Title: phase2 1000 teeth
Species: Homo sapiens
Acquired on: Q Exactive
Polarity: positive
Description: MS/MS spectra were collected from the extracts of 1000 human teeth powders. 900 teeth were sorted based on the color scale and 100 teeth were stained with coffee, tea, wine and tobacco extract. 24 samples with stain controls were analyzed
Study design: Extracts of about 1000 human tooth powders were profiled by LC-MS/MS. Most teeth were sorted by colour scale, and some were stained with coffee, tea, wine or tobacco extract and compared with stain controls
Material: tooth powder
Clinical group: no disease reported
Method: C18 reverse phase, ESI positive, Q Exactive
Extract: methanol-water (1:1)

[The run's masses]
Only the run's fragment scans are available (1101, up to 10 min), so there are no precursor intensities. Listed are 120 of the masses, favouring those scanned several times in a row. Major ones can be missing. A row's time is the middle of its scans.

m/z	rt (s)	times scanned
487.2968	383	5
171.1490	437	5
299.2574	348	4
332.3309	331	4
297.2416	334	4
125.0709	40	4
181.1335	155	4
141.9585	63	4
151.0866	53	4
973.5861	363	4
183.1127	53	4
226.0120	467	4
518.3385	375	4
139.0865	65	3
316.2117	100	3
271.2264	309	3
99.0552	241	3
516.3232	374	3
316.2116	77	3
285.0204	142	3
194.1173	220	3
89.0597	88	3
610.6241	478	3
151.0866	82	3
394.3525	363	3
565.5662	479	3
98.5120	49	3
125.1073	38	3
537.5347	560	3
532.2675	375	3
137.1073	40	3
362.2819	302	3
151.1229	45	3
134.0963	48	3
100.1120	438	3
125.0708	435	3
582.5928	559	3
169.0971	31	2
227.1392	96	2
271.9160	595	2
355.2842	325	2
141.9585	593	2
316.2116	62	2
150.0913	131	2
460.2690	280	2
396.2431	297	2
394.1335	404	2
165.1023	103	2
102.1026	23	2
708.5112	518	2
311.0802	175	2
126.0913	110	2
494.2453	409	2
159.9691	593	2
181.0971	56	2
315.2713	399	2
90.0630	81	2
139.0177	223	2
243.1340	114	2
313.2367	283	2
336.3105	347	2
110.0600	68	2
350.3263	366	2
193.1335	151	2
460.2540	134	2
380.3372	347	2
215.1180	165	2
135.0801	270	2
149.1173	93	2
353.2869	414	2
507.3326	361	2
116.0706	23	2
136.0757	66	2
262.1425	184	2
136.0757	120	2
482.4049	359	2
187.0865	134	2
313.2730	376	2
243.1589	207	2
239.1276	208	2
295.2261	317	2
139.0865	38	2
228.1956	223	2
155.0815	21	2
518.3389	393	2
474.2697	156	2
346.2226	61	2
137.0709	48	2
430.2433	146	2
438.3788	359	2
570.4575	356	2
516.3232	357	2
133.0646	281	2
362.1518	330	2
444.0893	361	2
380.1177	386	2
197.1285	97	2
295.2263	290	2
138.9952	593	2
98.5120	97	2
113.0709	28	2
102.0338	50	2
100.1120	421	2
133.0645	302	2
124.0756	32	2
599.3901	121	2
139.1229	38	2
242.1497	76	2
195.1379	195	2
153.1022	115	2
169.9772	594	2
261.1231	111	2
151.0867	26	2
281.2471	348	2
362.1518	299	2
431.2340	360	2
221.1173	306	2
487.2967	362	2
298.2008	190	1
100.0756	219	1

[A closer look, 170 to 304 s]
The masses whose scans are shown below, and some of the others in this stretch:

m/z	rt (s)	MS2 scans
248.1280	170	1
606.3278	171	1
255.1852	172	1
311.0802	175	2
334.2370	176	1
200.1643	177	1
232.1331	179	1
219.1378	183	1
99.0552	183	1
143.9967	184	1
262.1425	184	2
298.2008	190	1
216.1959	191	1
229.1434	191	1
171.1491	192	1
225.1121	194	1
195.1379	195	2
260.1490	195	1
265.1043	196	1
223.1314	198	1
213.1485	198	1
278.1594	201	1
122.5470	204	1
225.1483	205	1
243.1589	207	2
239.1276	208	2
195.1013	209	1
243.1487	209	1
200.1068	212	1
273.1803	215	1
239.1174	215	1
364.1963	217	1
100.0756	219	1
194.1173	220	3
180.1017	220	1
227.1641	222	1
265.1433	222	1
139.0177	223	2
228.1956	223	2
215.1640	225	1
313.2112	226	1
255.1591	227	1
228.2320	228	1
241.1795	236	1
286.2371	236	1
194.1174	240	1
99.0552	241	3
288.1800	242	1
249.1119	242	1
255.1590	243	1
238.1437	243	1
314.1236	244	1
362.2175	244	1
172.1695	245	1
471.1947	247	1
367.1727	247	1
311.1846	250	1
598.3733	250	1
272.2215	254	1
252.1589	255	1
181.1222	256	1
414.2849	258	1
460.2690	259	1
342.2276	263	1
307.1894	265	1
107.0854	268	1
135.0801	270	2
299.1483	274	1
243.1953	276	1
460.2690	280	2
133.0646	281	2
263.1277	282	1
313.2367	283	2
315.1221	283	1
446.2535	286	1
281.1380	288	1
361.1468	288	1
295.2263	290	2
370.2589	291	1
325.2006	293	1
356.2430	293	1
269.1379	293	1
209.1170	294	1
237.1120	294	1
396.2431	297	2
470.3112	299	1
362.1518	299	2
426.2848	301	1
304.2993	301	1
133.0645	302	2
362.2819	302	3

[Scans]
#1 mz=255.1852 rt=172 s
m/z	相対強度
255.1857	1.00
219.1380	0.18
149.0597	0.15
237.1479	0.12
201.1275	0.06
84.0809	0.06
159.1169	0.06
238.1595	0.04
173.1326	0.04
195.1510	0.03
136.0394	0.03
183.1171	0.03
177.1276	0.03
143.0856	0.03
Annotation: Neutral losses: NH3 to 238.1595. Composition C17H23N2+; not identified further. This scan alone may not settle the call.

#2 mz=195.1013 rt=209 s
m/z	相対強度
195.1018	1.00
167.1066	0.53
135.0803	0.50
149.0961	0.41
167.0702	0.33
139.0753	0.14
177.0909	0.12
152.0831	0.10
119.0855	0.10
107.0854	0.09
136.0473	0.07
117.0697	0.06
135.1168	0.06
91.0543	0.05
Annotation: Assigned product ions: 167.1066 C10H15O2+, 167.0702 C9H11O3+, 149.0961 C10H13O+, 135.0803 C9H11O+. Ion C11H15O3+, likely [M+H]+ of C11H14O3; structure open.

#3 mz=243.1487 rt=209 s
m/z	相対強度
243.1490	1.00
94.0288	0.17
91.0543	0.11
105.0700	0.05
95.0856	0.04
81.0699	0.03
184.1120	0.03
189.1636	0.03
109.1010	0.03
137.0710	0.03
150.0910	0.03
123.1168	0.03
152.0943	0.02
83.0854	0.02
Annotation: Ion C15H19N2O+, likely [M+H]+ of C15H18N2O; structure open.

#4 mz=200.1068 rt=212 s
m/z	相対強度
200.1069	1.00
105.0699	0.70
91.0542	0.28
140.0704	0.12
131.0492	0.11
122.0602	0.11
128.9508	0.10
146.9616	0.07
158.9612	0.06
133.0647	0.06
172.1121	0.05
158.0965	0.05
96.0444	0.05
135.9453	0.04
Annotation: Assigned ions: 131.0492 C9H7O+, 122.0602 C7H8NO+, 105.0699 C8H9+, 91.0542 C7H7+. Composition C13H14NO+; not identified further.

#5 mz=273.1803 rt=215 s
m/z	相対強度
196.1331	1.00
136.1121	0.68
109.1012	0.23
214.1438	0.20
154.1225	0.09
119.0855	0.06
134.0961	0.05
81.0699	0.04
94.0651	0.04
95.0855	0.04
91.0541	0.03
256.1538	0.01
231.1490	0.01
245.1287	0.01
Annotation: Assigned ions: 196.1331 C11H18NO2+, 136.1121 C9H14N+. Ion C13H25N2O4+, likely [M+NH4]+ of C13H21NO4; structure open.

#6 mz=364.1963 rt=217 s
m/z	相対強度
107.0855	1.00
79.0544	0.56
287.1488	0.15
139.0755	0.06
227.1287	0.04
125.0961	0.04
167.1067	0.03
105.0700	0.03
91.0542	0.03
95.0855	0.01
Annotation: Assigned ions: 107.0855 C8H11+, 79.0544 C6H7+. Ion C16H30NO8+, likely [M+NH4]+ of C16H26O8; structure open. Likely class: Carboxylic acids and derivatives.
Ranked candidates for C16H26O8 [M+NH4]+: 0.20 3,6,8-triacetyloxyoctyl acetate, CC(=O)OCCC(CCC(CCOC(C)=O)OC(C)=O)OC(C)=O; 0.08 [6-acetyloxy-2,5-bis(acetyloxymethyl)hexyl] acetate, CC(=O)OCC(CCC(COC(C)=O)COC(C)=O)COC(C)=O; 0.04 2,7,8-triacetyloxyoctyl acetate, CC(=O)OCC(CCCCC(COC(C)=O)OC(C)=O)OC(C)=O; 0.04 (3,5,6-triacetyloxy-2-methylheptyl) acetate, CC(=O)OCC(C)C(CC(OC(C)=O)C(C)OC(C)=O)OC(C)=O; 0.64 not listed

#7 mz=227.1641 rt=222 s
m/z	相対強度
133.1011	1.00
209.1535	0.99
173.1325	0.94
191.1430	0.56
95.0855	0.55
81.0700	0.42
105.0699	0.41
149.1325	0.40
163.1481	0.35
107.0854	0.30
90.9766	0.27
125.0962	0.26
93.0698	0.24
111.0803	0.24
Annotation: Peaks explained: 209.1535 C13H21O2+, 133.1011 C10H13+. Composition C13H23O3+; not identified further.

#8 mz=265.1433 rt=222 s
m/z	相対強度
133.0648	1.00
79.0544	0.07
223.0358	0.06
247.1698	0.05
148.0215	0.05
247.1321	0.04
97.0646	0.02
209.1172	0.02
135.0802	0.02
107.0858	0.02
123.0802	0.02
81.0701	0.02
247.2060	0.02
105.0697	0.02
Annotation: Ion C15H21O4+, likely [M+H]+ of C15H20O4; structure open.

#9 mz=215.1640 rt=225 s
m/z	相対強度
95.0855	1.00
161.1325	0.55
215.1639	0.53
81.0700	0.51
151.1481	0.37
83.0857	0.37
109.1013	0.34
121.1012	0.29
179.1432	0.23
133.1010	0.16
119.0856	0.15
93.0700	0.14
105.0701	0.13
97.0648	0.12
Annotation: Level 3: related to the [M+H]+ ion of 3-Hydroxydecanoic acid, CCCCCCCC(O)CC(=O)O, with +C2H2 (+26.0157 Da). That gives C12H22O3 ([M+H]+). Most simply C2H2 more (two carbons and a double bond), position undetermined. The scaffold is a hypothesis.

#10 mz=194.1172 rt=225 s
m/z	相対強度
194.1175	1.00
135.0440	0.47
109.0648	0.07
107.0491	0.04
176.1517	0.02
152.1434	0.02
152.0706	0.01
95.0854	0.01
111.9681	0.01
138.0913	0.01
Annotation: Fragments: 135.0440 C8H7O2+, 109.0648 C7H9O+, 107.0491 C7H7O+. Composition C11H16NO2+; not identified further.

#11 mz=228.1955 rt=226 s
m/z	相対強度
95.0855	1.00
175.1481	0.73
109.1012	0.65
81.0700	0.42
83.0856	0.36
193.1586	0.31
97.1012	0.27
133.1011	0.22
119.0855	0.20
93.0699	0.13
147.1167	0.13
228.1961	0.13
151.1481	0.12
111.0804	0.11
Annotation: Assigned ions: 175.1481 C13H19+, 95.0855 C7H11+. Composition C13H26NO2+; not identified further. Likely class: Fatty Acyls.

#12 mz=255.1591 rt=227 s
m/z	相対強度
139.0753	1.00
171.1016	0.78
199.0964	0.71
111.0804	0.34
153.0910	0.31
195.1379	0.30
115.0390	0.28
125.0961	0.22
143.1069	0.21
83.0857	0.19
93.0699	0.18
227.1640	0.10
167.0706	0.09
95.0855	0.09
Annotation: Fragment formulas: 199.0964 C10H15O4+, 195.1379 C12H19O2+, 171.1016 C9H15O3+, 153.0910 C9H13O2+, 139.0753 C8H11O2+, 111.0804 C7H11O+. Composition C14H23O4+; not identified further.

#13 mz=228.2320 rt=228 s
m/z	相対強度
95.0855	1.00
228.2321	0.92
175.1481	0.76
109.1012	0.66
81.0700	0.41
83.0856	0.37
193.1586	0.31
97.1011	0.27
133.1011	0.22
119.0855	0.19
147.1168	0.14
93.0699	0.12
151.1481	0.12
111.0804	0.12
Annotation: Composition C14H30NO+; not identified further.

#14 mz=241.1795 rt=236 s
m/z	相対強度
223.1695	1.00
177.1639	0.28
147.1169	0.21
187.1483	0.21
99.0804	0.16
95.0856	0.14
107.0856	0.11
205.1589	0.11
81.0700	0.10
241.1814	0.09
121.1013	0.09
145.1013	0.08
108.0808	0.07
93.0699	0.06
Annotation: Level 3: related to FA 18:2;O, with -C4H8 (-56.0626 Da). Likely C14H24O3, observed as [M+H]+. Suggests C4H8 fewer (shorter chain). The link is tentative.

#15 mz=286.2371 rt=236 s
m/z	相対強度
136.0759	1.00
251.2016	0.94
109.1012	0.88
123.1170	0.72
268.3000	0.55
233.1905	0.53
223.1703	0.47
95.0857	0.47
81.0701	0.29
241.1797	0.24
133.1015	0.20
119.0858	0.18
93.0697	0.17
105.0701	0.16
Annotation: Peaks explained: 251.2016 C16H27O2+, 233.1905 C16H25O+, 123.1170 C9H15+, 109.1012 C8H13+. Composition C16H32NO3+; not identified further.

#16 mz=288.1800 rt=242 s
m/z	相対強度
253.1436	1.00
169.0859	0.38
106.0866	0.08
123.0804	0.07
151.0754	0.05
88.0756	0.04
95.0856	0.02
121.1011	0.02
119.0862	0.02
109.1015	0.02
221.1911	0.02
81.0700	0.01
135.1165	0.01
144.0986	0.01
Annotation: Peaks explained: 253.1436 C14H21O4+, 169.0859 C9H13O3+, 123.0804 C8H11O+. Ion C14H26NO5+, likely [M+NH4]+ of C14H22O5; structure open.

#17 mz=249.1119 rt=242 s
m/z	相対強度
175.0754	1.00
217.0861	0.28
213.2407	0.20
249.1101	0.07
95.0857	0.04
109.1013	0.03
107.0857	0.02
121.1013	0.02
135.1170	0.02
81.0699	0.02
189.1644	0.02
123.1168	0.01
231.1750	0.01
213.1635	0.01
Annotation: Composition C14H17O4+; not identified further.

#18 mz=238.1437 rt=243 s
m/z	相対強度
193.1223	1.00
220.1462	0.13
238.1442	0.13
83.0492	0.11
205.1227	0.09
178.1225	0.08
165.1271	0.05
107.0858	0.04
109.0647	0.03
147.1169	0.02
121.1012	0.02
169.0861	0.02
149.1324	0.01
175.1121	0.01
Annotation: Composition C13H20NO3+; not identified further.

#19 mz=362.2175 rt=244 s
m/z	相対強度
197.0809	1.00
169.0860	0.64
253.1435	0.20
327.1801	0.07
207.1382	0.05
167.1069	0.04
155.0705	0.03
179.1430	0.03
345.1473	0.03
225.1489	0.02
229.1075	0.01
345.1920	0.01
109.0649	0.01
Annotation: Fragments: 253.1435 C14H21O4+, 197.0809 C10H13O4+, 169.0860 C9H13O3+. Ion C17H32NO7+, likely [M+NH4]+ of C17H28O7; structure open.

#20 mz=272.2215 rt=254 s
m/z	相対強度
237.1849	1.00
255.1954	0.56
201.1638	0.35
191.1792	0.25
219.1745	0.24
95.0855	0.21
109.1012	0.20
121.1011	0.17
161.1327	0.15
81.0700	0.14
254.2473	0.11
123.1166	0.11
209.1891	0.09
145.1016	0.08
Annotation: Fragments: 255.1954 C15H27O3+, 237.1849 C15H25O2+, 201.1638 C15H21+, 191.1792 C14H23+. Composition C15H30NO3+; not identified further.

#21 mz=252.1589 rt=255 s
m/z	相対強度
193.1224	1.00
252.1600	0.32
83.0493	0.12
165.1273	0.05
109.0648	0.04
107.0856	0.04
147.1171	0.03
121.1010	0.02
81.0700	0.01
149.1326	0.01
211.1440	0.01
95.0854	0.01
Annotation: Composition C14H22NO3+; not identified further.

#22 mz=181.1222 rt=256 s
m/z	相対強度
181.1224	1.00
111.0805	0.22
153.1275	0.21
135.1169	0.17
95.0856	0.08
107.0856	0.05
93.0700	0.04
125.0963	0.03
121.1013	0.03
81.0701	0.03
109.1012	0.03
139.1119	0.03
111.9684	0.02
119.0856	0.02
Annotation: Peaks explained: 153.1275 C10H17O+, 135.1169 C10H15+, 111.0805 C7H11O+. Composition C11H17O2+; not identified further.

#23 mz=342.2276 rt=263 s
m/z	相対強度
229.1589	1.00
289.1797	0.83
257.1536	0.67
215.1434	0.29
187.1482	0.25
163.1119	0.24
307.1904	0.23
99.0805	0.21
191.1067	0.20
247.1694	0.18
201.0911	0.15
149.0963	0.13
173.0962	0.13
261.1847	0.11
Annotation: Fragment formulas: 289.1797 C18H25O3+, 257.1536 C17H21O2+, 229.1589 C16H21O+, 215.1434 C15H19O+. Ion C18H32NO5+, likely [M+NH4]+ of C18H28O5; structure open.
Ranked candidates for C18H28O5 [M+NH4]+: 0.12 CC=C(C)C1CC=C(C)C(O)CC(=O)CC(OC)C(C)C(=O)O1; 0.88 not listed

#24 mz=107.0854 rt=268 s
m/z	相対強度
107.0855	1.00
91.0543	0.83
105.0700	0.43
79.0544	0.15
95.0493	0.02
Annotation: Assigned ions: 91.0543 C7H7+, 79.0544 C6H7+. Composition C8H11+; not identified further.
Ranked candidates for C8H12O [M+H-H2O]+: 0.07 2,5-dimethylcyclohexa-2,4-dien-1-ol, CC1=CC=C(C)C(O)C1; 0.06 1,5-dimethylcyclohexa-2,4-dien-1-ol, CC1=CC=CC(C)(O)C1; 0.05 1,4-dimethylcyclohexa-2,4-dien-1-ol, CC1=CCC(C)(O)C=C1; 0.82 not listed

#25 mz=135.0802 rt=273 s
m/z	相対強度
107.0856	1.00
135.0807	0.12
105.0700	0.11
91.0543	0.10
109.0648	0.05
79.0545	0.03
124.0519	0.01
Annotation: Composition C9H11O+; not identified further.

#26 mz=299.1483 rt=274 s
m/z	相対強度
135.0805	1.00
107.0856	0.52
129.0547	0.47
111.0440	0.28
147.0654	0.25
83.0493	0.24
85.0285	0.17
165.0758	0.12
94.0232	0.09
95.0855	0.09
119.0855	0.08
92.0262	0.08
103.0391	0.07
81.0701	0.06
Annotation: Peaks explained: 135.0805 C9H11O+, 129.0547 C6H9O3+, 111.0440 C6H7O2+, 107.0856 C8H11+. Ion C15H23O6+, likely [M+H]+ of C15H22O6; structure open.
Ranked candidates for C15H22O6 [M+H]+: 0.11 Cc1ccc(C2OCC(O)C(C(O)C(O)CO)O2)cc1C; 0.08 Cc1ccc(C2OC(CO)C(O)C(C(O)CO)O2)cc1C; 0.06 Cc1ccc(C2OCC(O)C(C(O)C(O)CO)O2)c(C)c1; 0.75 not listed

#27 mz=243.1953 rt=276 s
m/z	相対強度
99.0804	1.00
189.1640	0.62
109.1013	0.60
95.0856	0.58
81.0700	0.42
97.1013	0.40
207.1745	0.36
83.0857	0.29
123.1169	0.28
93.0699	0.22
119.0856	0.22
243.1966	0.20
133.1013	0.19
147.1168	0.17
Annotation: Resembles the [M+H]+ spectrum of 12-Hydroxy lauric acid (O=C(O)CCCCCCCCCCCO, m/z 217.1798); the precursor differs by +C2H2. Likely C14H26O3, observed as [M+H]+. The link is tentative.

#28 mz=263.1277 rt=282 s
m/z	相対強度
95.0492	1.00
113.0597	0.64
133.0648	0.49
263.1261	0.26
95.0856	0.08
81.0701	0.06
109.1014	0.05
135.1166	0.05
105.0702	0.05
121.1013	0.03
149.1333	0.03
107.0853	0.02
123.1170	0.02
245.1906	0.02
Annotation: Fragments: 133.0648 C9H9O+, 113.0597 C6H9O2+, 95.0856 C7H11+, 95.0492 C6H7O+. Composition C15H19O4+; not identified further.

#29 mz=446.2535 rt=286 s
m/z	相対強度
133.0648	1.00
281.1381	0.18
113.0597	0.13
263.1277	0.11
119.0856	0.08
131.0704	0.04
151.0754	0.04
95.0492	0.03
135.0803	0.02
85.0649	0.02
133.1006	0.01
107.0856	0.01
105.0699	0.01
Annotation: Ion C25H36NO6+, likely [M+NH4]+ of C25H32O6; structure open.
Ranked candidates for C25H32O6 [M+NH4]+: 0.18 Cc1ccc(C2OC3COC(c4ccc(C(C)C)cc4)OC3C(C(O)CO)O2)cc1C; 0.10 Cc1ccc(C2OCC3OC(c4ccc(C(C)C)cc4)OC(C(O)CO)C3O2)cc1C; 0.05 Cc1ccc(C2OC(C(O)CO)C3OC(c4ccc(C)c(C)c4)OC(C)C3O2)cc1C; 0.67 not listed

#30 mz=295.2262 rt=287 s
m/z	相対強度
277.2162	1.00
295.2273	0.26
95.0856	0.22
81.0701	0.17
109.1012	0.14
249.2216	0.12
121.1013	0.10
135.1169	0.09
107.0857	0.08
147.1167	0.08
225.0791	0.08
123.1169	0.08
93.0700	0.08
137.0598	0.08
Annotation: Assigned product ions: 277.2162 C18H29O2+, 95.0856 C7H11+. Composition C18H31O3+; not identified further.

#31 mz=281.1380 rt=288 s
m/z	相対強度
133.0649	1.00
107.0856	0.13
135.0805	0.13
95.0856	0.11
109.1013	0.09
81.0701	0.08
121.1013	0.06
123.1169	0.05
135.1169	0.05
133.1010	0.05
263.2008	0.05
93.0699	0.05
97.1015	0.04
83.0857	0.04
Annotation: Composition C15H21O5+; not identified further.

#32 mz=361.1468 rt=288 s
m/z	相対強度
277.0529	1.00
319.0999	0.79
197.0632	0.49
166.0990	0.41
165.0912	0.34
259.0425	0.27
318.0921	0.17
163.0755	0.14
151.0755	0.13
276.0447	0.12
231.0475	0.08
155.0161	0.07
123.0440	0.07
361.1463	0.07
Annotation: Fragment formulas: 319.0999 C17H19O4S+, 277.0529 C14H13O4S+, 259.0425 C14H11O3S+, 197.0632 C10H13O2S+, 165.0912 C10H13O2+, 163.0755 C10H11O2+. Ion C20H25O4S+; neutral C20H24O4S, RDBE 9; structure open.

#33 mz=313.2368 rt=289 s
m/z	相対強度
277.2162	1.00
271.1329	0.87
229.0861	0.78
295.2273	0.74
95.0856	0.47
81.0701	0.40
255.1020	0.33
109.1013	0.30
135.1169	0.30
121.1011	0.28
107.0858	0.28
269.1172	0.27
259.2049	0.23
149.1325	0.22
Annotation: Assigned ions: 295.2273 C18H31O3+, 277.2162 C18H29O2+, 135.1169 C10H15+, 109.1013 C8H13+, 95.0856 C7H11+, 81.0701 C6H9+. Composition C18H33O4+; not identified further.

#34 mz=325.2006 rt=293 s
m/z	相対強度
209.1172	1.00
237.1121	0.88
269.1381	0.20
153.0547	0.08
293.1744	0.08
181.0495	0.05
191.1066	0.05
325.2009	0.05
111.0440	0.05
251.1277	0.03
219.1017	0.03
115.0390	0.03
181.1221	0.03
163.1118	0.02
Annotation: Best ion formula, uncertain: C18H29O5+.

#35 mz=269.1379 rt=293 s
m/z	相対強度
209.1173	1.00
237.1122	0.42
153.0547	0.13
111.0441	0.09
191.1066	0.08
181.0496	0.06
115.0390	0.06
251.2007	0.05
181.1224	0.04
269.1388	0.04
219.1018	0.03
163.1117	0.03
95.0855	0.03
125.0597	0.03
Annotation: Composition C14H21O5+; not identified further.

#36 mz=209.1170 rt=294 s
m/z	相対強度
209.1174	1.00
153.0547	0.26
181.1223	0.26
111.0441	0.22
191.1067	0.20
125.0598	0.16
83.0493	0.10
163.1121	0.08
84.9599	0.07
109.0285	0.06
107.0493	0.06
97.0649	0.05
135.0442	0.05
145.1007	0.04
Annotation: Fragments: 191.1067 C12H15O2+, 181.1223 C11H17O2+, 153.0547 C8H9O3+, 111.0441 C6H7O2+. Composition C12H17O3+; not identified further.

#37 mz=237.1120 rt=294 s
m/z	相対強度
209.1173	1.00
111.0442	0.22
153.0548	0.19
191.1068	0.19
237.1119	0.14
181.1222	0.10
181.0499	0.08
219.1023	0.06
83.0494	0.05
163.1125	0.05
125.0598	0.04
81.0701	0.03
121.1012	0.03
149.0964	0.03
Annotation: Fragments: 209.1173 C12H17O3+, 191.1068 C12H15O2+, 153.0548 C8H9O3+, 111.0442 C6H7O2+. Composition C13H17O4+; not identified further.

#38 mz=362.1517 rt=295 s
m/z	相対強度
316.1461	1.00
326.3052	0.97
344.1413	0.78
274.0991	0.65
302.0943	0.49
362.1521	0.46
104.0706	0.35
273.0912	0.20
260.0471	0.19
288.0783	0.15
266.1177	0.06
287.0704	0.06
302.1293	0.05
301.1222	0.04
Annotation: Ion C20H25ClNO3+, likely [M+H]+ of C20H24ClNO3; structure open.

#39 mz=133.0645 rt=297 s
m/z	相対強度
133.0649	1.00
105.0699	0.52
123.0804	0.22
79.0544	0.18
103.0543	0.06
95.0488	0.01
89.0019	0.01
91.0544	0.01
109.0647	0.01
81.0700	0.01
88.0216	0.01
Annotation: Composition C9H9O+; not identified further. Likely class: Benzene and substituted derivatives.

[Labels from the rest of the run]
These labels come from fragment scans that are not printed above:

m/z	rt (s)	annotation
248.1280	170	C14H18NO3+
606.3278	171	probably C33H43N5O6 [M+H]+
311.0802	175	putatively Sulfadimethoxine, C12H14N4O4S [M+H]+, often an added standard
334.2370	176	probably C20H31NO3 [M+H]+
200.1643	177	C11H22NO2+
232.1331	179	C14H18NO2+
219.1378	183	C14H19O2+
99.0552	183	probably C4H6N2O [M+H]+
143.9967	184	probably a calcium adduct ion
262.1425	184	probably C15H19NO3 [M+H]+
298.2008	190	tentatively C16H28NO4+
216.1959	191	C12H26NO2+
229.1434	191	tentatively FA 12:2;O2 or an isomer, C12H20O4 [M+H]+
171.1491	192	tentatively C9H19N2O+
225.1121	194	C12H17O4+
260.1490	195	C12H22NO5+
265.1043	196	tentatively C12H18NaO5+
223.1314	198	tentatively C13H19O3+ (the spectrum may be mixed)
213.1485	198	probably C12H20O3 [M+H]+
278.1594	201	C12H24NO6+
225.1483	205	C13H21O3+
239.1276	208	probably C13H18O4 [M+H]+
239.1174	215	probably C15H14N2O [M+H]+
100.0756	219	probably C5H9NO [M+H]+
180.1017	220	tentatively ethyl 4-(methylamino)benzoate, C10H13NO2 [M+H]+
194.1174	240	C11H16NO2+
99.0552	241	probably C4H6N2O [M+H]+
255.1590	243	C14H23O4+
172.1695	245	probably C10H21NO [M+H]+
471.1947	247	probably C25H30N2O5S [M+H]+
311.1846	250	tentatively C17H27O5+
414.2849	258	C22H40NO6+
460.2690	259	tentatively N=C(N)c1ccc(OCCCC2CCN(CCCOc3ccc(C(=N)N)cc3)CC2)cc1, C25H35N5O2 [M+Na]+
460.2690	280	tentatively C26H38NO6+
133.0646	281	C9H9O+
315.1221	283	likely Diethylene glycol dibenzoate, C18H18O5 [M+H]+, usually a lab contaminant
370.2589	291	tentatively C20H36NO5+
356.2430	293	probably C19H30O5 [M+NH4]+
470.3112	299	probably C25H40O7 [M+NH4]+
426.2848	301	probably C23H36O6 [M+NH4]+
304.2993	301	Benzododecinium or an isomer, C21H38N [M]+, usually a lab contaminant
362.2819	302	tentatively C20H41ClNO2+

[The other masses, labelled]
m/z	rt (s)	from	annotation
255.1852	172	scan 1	probably C17H23N2+
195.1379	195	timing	probably [M+H-H2O]+ of the molecule that gives 213.1485 (C12H20O3)
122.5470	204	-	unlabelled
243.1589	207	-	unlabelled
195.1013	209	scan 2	probably C11H14O3 [M+H]+
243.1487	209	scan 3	probably C15H18N2O [M+H]+
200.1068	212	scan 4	C13H14NO+
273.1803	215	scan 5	probably C13H21NO4 [M+NH4]+
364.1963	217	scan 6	probably C16H26O8 [M+NH4]+
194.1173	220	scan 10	C11H16NO2+
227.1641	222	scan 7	C13H23O3+
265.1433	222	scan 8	probably C15H20O4 [M+H]+
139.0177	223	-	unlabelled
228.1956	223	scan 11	C13H26NO2+
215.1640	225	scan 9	probably C12H22O3 [M+H]+
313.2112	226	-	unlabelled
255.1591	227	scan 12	C14H23O4+
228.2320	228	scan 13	C14H30NO+
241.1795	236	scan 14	probably C14H24O3 [M+H]+
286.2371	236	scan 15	C16H32NO3+
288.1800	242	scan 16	probably C14H22O5 [M+NH4]+
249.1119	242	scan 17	C14H17O4+
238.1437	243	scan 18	C13H20NO3+
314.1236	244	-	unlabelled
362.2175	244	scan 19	probably C17H28O7 [M+NH4]+
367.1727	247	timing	probably [M+Na]+ of the molecule that gives 362.2175 (C17H28O7)
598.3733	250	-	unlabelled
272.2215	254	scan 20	C15H30NO3+
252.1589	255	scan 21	C14H22NO3+
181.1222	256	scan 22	C11H17O2+
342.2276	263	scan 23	probably C18H28O5 [M+NH4]+
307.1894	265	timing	probably [M+H-H2O]+ of the molecule that gives 342.2276 (C18H28O5)
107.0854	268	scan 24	C8H11+
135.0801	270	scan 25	C9H11O+
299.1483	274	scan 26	probably C15H22O6 [M+H]+
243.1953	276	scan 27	probably C14H26O3 [M+H]+
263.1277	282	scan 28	C15H19O4+
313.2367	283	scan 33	C18H33O4+
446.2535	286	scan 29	probably C25H32O6 [M+NH4]+
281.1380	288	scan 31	C15H21O5+
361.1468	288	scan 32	C20H25O4S+
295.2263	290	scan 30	C18H31O3+
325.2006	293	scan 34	tentatively C18H29O5+
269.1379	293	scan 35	C14H21O5+
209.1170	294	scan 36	C12H17O3+
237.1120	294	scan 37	C13H17O4+
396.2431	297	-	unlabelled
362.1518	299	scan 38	probably C20H24ClNO3 [M+H]+
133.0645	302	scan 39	C9H9O+

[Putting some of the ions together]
- At 198 s, 2 masses probably come from one molecule, C12H20O3: 213.1485 [M+H]+ and 195.1379 [M+H-H2O]+.
- At 244 s, 2 masses probably come from one molecule, C17H28O7: 362.2175 [M+NH4]+ and 367.1727 [M+Na]+.
- At 263 s, 2 masses probably come from one molecule, C18H28O5: 342.2276 [M+NH4]+ and 307.1894 [M+H-H2O]+.